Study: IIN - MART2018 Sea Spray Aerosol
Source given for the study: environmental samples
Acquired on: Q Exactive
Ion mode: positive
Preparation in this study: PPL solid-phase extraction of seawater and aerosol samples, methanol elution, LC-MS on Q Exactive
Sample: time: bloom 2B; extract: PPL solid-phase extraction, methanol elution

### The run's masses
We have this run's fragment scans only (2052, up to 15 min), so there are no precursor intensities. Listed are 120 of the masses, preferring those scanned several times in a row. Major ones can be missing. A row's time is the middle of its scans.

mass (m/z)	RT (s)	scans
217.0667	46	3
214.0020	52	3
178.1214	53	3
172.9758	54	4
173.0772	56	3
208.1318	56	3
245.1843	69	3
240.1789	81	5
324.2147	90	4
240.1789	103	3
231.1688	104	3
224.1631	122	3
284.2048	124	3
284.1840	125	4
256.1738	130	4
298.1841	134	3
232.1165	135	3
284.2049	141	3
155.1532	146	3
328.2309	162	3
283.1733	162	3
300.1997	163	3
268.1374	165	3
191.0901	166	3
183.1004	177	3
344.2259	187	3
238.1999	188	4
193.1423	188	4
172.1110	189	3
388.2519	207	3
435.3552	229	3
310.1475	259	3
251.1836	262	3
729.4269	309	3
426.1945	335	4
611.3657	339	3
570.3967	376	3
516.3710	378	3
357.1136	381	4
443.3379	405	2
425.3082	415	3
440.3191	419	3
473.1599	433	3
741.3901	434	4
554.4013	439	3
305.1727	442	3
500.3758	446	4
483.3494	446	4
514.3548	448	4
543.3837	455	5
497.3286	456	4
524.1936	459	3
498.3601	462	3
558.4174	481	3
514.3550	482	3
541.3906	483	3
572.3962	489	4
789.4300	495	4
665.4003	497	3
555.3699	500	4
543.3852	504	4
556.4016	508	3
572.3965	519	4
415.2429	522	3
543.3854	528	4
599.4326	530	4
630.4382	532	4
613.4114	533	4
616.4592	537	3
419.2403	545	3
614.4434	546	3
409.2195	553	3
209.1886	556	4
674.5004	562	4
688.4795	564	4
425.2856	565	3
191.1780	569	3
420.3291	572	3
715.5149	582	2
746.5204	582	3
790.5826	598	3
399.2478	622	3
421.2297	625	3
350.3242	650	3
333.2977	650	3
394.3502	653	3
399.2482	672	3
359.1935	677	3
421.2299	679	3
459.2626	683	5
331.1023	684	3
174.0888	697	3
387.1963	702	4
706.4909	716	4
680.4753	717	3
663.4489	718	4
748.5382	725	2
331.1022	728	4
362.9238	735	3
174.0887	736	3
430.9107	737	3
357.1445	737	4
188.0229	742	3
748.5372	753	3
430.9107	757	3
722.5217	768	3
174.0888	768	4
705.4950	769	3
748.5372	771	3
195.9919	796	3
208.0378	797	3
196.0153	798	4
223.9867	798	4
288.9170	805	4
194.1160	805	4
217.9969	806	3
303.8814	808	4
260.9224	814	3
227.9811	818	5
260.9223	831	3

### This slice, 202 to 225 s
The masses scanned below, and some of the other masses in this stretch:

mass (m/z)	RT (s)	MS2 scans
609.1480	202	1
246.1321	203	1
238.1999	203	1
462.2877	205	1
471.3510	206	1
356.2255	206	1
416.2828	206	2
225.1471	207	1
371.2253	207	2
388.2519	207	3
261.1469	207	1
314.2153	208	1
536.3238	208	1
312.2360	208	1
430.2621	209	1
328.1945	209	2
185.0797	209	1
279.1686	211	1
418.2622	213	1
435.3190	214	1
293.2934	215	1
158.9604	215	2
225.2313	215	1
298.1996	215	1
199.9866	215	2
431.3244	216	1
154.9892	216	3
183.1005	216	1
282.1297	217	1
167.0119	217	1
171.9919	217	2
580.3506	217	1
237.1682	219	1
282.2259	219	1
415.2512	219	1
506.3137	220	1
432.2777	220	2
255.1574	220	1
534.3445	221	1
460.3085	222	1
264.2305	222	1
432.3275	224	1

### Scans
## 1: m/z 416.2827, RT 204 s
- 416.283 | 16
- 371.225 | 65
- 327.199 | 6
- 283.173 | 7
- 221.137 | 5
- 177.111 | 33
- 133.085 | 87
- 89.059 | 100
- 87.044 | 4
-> Ion C18H42NO9+, likely [M+NH4]+ of C18H38O9; structure open.
Chance of each structure for C18H38O9 [M+NH4]+: 3,6,9,12,15,18,21,24-octaoxahexacosan-1-ol, CCOCCOCCOCCOCCOCCOCCOCCOCCO (41%) | none of these (59%)
Peaks: m/z 416.283 precursor | m/z 371.225 C16H35O9+ | m/z 327.199 C14H31O8+ | m/z 283.173 C12H27O7+ | m/z 221.137 C10H21O5+ | m/z 177.111 C8H17O4+ | m/z 133.085 C6H13O3+ | m/z 89.059 C4H9O2+ | m/z 87.044 C4H7O2+

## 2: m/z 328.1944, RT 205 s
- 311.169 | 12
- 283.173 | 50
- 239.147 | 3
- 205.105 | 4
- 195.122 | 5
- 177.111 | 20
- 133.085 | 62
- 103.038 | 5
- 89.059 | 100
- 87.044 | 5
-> Tentatively O=COCCOCCOCCOCCOCCOCCO (C13H26O8, [M+NH4]+).
Chance of each structure for C13H26O8 [M+NH4]+: O=COCCOCCOCCOCCOCCOCCO (63%) | none of these (37%)
Peaks: m/z 311.169 C13H27O8+ | m/z 283.173 C12H27O7+ | m/z 195.122 C8H19O5+ | m/z 177.111 C8H17O4+ | m/z 133.085 C6H13O3+ | m/z 103.038 C4H7O3+ | m/z 89.059 C4H9O2+ | m/z 87.044 C4H7O2+

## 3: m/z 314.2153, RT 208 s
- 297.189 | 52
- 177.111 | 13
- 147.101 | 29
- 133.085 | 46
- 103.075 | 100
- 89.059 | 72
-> [M+NH4]+ of C13H28O7, probably hexaethylene glycol monomethyl ether, COCCOCCOCCOCCOCCOCCO.
Chance of each structure for C13H28O7 [M+NH4]+: hexaethylene glycol monomethyl ether, COCCOCCOCCOCCOCCOCCO (80%) | none of these (20%)
Peaks: m/z 297.189 C13H29O7+ | m/z 147.101 C7H15O3+ from *CCOCCOCCOC | m/z 133.085 C6H13O3+ | m/z 103.075 C5H11O2+ from *CCOCCOC | m/z 89.059 C4H9O2+

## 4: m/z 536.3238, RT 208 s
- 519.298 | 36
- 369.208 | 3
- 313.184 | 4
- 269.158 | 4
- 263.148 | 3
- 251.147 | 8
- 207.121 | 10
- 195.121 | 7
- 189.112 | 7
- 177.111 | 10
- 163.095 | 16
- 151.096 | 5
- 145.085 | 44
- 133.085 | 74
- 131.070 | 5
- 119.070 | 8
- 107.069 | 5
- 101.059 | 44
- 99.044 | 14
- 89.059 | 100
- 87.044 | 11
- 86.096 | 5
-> Ion C22H50NO13+, likely [M+NH4]+ of C22H46O13; structure open.
Chance of each structure for C22H46O13 [M+NH4]+: OCCOCCOCCOCCOCC(O)COCC(O)COCCOCCOCCOCCO (in silico) (9%) | OCCOCCOCCOCC(O)COCCOCCOCC(O)COCCOCCOCCO (in silico) (5%) | OCCOCC(COCCO)(COCCO)COCC(COCCO)(COCCO)COCCO (3%) | none of these (83%)
Peaks: m/z 519.298 C22H47O13+ | m/z 313.184 C13H29O8+ | m/z 251.147 C11H23O6+ | m/z 207.121 C9H19O5+ | m/z 195.121 C8H19O5+ | m/z 189.112 C9H17O4+ | m/z 177.111 C8H17O4+ | m/z 163.095 C7H15O4+ | m/z 151.096 C6H15O4+ | m/z 145.085 C7H13O3+ | m/z 133.085 C6H13O3+ | m/z 131.070 C6H11O3+ | m/z 119.070 C5H11O3+ | m/z 107.069 C4H11O3+ | m/z 101.059 C5H9O2+ | m/z 99.044 C5H7O2+ | m/z 89.059 C4H9O2+ | m/z 87.044 C4H7O2+

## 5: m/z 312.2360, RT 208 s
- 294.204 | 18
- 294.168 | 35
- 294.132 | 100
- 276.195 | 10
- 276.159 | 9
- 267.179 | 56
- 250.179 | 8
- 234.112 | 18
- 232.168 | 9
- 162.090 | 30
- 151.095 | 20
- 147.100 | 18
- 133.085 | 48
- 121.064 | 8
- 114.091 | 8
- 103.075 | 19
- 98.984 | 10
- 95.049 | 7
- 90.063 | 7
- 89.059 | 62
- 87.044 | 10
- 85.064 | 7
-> Ion C14H34NO6+, likely [M+NH4]+ of C14H30O6; structure open.
Peaks: m/z 267.179 C12H27O6+ | m/z 151.095 C6H15O4+ | m/z 147.100 C7H15O3+ | m/z 133.085 C6H13O3+ | m/z 121.064 C8H9O+ | m/z 103.075 C5H11O2+ | m/z 95.049 C6H7O+ | m/z 89.059 C4H9O2+ | m/z 87.044 C4H7O2+ | m/z 85.064 C5H9O+

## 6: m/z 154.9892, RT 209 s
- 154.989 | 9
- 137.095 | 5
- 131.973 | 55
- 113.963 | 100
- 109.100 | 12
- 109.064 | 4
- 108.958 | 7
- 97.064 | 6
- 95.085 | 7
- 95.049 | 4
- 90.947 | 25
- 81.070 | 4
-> Probably not a sample metabolite as such: iron adduct ion, FeC4H7N2O+.

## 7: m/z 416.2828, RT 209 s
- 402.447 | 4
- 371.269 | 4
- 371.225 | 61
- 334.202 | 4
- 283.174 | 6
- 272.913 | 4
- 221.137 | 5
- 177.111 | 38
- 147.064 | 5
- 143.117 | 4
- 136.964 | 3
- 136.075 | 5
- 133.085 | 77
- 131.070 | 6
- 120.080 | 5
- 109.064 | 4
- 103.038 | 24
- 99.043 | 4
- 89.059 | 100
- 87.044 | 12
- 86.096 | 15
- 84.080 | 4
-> Ion C18H42NO9+, likely [M+NH4]+ of C18H38O9; structure open.
Chance of each structure for C18H38O9 [M+NH4]+: 3,6,9,12,15,18,21,24-octaoxahexacosan-1-ol, CCOCCOCCOCCOCCOCCOCCOCCOCCO (41%) | none of these (59%)
Peaks: m/z 371.225 C16H35O9+ | m/z 283.174 C12H27O7+ | m/z 221.137 C10H21O5+ | m/z 177.111 C8H17O4+ | m/z 147.064 C6H11O4+ | m/z 133.085 C6H13O3+ | m/z 131.070 C6H11O3+ | m/z 109.064 C7H9O+ | m/z 103.038 C4H7O3+ | m/z 89.059 C4H9O2+ | m/z 87.044 C4H7O2+

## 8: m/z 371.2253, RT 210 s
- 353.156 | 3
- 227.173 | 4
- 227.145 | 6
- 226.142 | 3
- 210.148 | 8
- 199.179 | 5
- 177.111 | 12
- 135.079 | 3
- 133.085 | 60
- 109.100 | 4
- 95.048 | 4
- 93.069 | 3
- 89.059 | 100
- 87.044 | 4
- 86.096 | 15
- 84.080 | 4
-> Small ions: 133.085 C6H13O3+, 89.059 C4H9O2+, 86.096 C5H12N+.

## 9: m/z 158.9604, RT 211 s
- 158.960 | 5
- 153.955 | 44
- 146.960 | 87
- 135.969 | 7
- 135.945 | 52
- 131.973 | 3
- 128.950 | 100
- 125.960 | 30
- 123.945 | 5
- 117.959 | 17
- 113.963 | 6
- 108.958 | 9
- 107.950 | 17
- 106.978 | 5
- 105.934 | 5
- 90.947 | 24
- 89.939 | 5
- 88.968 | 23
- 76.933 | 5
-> Likely inorganic or metal-containing ion.

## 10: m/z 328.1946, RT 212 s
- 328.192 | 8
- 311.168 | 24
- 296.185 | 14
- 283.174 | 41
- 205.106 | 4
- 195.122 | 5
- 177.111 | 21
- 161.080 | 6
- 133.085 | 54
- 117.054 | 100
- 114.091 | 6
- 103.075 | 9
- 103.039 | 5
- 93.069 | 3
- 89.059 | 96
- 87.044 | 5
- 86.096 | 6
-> Tentatively O=COCCOCCOCCOCCOCCOCCO (C13H26O8, [M+NH4]+).
Chance of each structure for C13H26O8 [M+NH4]+: O=COCCOCCOCCOCCOCCOCCO (59%) | none of these (41%)
Peaks: m/z 328.192 precursor | m/z 311.168 C13H27O8+ | m/z 283.174 C12H27O7+ | m/z 195.122 C8H19O5+ | m/z 177.111 C8H17O4+ | m/z 161.080 C7H13O4+ | m/z 133.085 C6H13O3+ | m/z 117.054 C5H9O3+ | m/z 103.075 C5H11O2+ | m/z 103.039 C4H7O3+ | m/z 89.059 C4H9O2+ | m/z 87.044 C4H7O2+

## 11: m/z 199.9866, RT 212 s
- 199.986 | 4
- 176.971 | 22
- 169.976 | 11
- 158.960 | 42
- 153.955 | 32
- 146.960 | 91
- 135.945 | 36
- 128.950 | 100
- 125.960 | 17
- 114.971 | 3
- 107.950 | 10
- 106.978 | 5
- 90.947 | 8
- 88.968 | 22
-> Likely inorganic or metal-containing ion.

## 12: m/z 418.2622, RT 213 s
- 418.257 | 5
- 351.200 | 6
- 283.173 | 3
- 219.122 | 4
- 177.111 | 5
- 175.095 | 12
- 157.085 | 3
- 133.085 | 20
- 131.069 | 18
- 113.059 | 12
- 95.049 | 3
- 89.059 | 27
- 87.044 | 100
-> Tentatively COC(O)COCCOCCOCCOCCOCCOCCOCCO or a related isomer (C17H36O10, [M+NH4]+).
Chance of each structure for C17H36O10 [M+NH4]+: COC(O)COCCOCCOCCOCCOCCOCCOCCO (17%) | none of these (83%)
Peaks: m/z 351.200 C16H31O8+ | m/z 177.111 C8H17O4+ | m/z 175.095 C8H15O4+ | m/z 133.085 C6H13O3+ | m/z 131.069 C6H11O3+ | m/z 113.059 C6H9O2+ | m/z 89.059 C4H9O2+ | m/z 87.044 C4H7O2+

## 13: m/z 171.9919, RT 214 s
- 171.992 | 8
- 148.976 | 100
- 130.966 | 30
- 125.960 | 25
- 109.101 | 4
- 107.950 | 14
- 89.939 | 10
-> Likely inorganic or metal-containing ion.

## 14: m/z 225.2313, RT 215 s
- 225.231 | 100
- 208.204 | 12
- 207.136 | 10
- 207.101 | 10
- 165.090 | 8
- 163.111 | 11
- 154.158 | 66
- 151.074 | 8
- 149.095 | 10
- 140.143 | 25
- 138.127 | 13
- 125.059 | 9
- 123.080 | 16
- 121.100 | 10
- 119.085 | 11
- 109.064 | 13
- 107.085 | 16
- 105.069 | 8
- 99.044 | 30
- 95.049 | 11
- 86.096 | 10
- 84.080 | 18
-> Ion C14H29N2+, likely [M+H]+ of C14H28N2; structure open.
Peaks: m/z 225.231 precursor | m/z 208.204 C14H26N+ | m/z 154.158 C10H20N+ | m/z 140.143 C9H18N+ | m/z 138.127 C9H16N+ | m/z 121.100 C9H13+ | m/z 119.085 C9H11+ | m/z 107.085 C8H11+ | m/z 105.069 C8H9+ | m/z 86.096 C5H12N+ | m/z 84.080 C5H10N+

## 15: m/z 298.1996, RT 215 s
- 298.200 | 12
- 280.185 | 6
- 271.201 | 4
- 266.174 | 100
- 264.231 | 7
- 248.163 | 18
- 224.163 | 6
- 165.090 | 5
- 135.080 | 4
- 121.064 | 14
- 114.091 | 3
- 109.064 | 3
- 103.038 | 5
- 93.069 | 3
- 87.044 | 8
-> [M+H]+ of C16H27NO4, probably Valperinol, COC1OC2OC3(CN4CCCCC4)C(O)CC(C2C)C13.
Chance of each structure for C16H27NO4 [M+H]+: Valperinol, COC1OC2OC3(CN4CCCCC4)C(O)CC(C2C)C13 (71%) | COC1OC2(C)CC3CC(O)C(CN4CCCCC4)(O2)C31 (5%) | none of these (24%)
Peaks: m/z 298.200 precursor | m/z 266.174 C15H24NO3+ | m/z 248.163 C15H22NO2+ | m/z 224.163 C13H22NO2+ | m/z 165.090 C10H13O2+ | m/z 135.080 C9H11O+ | m/z 121.064 C8H9O+ | m/z 103.038 C4H7O3+ | m/z 87.044 C4H7O2+

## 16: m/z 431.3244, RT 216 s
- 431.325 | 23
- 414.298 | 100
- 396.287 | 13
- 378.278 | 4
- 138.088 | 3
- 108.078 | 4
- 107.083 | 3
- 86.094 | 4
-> Precursor loses NH3 to 414.298, H2O + NH3 to 396.287. Ranked ion formulas (unconfirmed): C26H43N2O3+, score 0.92. Under C26H43N2O3+: fragments: 414.298 C26H40NO3+, 396.287 C26H38NO2+.

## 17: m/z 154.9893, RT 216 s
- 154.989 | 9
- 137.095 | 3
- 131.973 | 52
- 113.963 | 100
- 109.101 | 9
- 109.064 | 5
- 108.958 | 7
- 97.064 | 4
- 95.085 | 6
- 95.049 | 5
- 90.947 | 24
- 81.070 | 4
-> Probably not a sample metabolite as such: iron adduct ion, FeC4H7N2O+.

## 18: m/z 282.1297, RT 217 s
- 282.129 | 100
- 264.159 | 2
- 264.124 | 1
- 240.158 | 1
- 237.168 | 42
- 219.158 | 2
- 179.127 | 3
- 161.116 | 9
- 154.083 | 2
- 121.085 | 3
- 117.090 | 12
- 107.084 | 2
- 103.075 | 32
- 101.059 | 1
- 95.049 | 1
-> Small ions: 161.116 C8H17O3+, 121.085 C5H13O3+, 117.090 C6H13O2+, 103.075 C5H11O2+.

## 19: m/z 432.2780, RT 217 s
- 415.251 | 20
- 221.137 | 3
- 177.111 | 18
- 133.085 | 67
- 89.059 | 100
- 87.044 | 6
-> [M+NH4]+ of C18H38O10, probably Nonaethylene glycol, OCCOCCOCCOCCOCCOCCOCCOCCOCCO.
Chance of each structure for C18H38O10 [M+NH4]+: Nonaethylene glycol, OCCOCCOCCOCCOCCOCCOCCOCCOCCO (88%) | none of these (12%)
Peaks: m/z 415.251 C18H39O10+ | m/z 177.111 C8H17O4+ from *CCOCCOCCOCCO | m/z 133.085 C6H13O3+ from *CCOCCOCCO | m/z 89.059 C4H9O2+ from *CCOCCO | m/z 87.044 C4H7O2+

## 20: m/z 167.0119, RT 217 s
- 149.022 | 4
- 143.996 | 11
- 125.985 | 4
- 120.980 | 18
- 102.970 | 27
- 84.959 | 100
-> Likely inorganic or metal-containing ion.

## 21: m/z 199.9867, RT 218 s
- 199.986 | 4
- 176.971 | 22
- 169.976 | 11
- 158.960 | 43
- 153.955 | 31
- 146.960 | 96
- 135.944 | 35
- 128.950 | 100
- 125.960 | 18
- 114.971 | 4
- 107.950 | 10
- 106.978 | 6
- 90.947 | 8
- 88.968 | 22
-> Likely inorganic or metal-containing ion.

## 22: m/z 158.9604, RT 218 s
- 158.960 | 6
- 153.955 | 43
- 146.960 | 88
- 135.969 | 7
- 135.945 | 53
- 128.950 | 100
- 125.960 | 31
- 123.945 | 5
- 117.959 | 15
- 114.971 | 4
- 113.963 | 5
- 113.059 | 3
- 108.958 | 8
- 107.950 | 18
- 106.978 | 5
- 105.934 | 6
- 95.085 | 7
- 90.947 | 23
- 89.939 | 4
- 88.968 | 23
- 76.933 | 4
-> Likely inorganic or metal-containing ion.

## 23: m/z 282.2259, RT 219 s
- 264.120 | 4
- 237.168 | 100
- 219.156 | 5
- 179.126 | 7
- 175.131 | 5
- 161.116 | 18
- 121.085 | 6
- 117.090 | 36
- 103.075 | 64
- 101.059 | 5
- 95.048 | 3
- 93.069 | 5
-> Ion C13H32NO5+, likely [M+NH4]+ of C13H28O5; structure open.
Peaks: m/z 237.168 C11H25O5+ | m/z 179.126 C8H19O4+ | m/z 121.085 C5H13O3+ | m/z 117.090 C6H13O2+ | m/z 103.075 C5H11O2+ | m/z 101.059 C5H9O2+ | m/z 93.069 C7H9+

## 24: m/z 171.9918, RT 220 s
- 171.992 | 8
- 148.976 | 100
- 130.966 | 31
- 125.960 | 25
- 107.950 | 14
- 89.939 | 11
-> Likely inorganic or metal-containing ion.

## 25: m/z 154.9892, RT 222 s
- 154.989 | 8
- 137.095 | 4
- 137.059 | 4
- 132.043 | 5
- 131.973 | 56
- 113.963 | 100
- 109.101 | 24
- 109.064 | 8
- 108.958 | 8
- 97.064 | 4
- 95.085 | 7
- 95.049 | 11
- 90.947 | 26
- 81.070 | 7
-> Probably not a sample metabolite as such: iron adduct ion, FeC4H7N2O+.

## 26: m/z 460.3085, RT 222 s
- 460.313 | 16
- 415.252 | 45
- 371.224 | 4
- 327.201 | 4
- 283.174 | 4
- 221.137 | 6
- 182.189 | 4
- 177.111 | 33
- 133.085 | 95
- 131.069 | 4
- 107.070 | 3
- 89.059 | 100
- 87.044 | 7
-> Tentatively PEG-10EO, CCOCCOCCOCCOCCOCCOCCOCCOCCOCCO (C20H42O10, [M+NH4]+).
Chance of each structure for C20H42O10 [M+NH4]+: PEG-10EO, CCOCCOCCOCCOCCOCCOCCOCCOCCOCCO (55%) | none of these (45%)
Peaks: m/z 460.313 precursor | m/z 415.252 C18H39O10+ | m/z 221.137 C10H21O5+ | m/z 182.189 C12H24N+ | m/z 177.111 C8H17O4+ | m/z 133.085 C6H13O3+ | m/z 89.059 C4H9O2+ | m/z 87.044 C4H7O2+

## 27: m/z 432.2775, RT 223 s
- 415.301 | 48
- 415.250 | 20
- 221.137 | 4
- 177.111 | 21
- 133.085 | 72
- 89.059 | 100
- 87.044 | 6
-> [M+NH4]+ of C18H38O10, probably Nonaethylene glycol, OCCOCCOCCOCCOCCOCCOCCOCCOCCO. Class: Organooxygen compounds.
Chance of each structure for C18H38O10 [M+NH4]+: Nonaethylene glycol, OCCOCCOCCOCCOCCOCCOCCOCCOCCO (87%) | none of these (13%)
Peaks: m/z 415.250 C18H39O10+ | m/z 177.111 C8H17O4+ from *CCOCCOCCOCCO | m/z 133.085 C6H13O3+ from *CCOCCOCCO | m/z 89.059 C4H9O2+ from *CCOCCO | m/z 87.044 C4H7O2+

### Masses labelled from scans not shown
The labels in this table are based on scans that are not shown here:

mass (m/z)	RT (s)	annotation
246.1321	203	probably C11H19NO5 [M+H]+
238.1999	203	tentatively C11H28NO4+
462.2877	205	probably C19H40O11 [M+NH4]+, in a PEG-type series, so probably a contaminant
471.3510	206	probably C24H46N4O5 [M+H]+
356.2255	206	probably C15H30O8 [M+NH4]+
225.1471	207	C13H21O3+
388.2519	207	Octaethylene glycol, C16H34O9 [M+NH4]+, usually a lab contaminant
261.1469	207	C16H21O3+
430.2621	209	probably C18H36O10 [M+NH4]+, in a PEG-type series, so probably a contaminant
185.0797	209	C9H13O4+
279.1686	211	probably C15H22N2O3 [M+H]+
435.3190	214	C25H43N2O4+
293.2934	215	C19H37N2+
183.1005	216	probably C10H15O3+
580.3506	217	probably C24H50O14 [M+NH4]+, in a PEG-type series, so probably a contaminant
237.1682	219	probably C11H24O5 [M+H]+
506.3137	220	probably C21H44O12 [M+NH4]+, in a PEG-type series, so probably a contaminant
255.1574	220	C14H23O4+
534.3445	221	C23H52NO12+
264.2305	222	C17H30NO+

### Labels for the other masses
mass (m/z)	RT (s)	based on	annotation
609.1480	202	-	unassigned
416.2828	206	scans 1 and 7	probably C18H38O9 [M+NH4]+, in a PEG-type series, so probably a contaminant
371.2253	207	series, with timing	probably [M+H]+ of the molecule that gives 388.2519 (Octaethylene glycol), usually a lab contaminant
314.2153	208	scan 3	likely hexaethylene glycol monomethyl ether, C13H28O7 [M+NH4]+, usually a lab contaminant
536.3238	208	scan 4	probably C22H46O13 [M+NH4]+, in a PEG-type series, so probably a contaminant
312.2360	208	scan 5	probably C14H30O6 [M+NH4]+
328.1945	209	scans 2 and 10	tentatively O=COCCOCCOCCOCCOCCOCCO, C13H26O8 [M+NH4]+, usually a lab contaminant
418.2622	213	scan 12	tentatively COC(O)COCCOCCOCCOCCOCCOCCOCCO or an isomer, C17H36O10 [M+NH4]+, usually a lab contaminant
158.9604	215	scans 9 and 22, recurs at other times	probably an inorganic or metal-containing ion (perhaps background, or a peak's tail)
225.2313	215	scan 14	probably C14H28N2 [M+H]+
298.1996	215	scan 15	likely Valperinol, C16H27NO4 [M+H]+
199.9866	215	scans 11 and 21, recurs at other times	probably an inorganic or metal-containing ion (perhaps background, or a peak's tail)
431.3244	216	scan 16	unassigned
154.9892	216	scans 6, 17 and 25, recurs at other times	probably an iron adduct ion (perhaps background, or a peak's tail)
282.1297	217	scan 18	unassigned
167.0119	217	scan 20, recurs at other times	probably an inorganic or metal-containing ion (perhaps background, or a peak's tail)
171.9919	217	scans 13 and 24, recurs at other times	probably an inorganic or metal-containing ion (perhaps background, or a peak's tail)
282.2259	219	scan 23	probably C13H28O5 [M+NH4]+
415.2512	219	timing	probably [M+H]+ of the molecule that gives 432.2777 (likely Nonaethylene glycol), usually a lab contaminant
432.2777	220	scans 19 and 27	likely Nonaethylene glycol, C18H38O10 [M+NH4]+, usually a lab contaminant
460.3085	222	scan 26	tentatively PEG-10EO, C20H42O10 [M+NH4]+, usually a lab contaminant
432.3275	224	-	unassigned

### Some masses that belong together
- At 207 s, 2 masses probably come from one molecule, Octaethylene glycol (C16H34O9), usually a lab contaminant: 388.2519 [M+NH4]+ and 371.2253 [M+H]+.
- At 220 s, 2 masses probably come from one molecule, likely Nonaethylene glycol (C18H38O10), usually a lab contaminant: 432.2777 [M+NH4]+ and 415.2512 [M+H]+.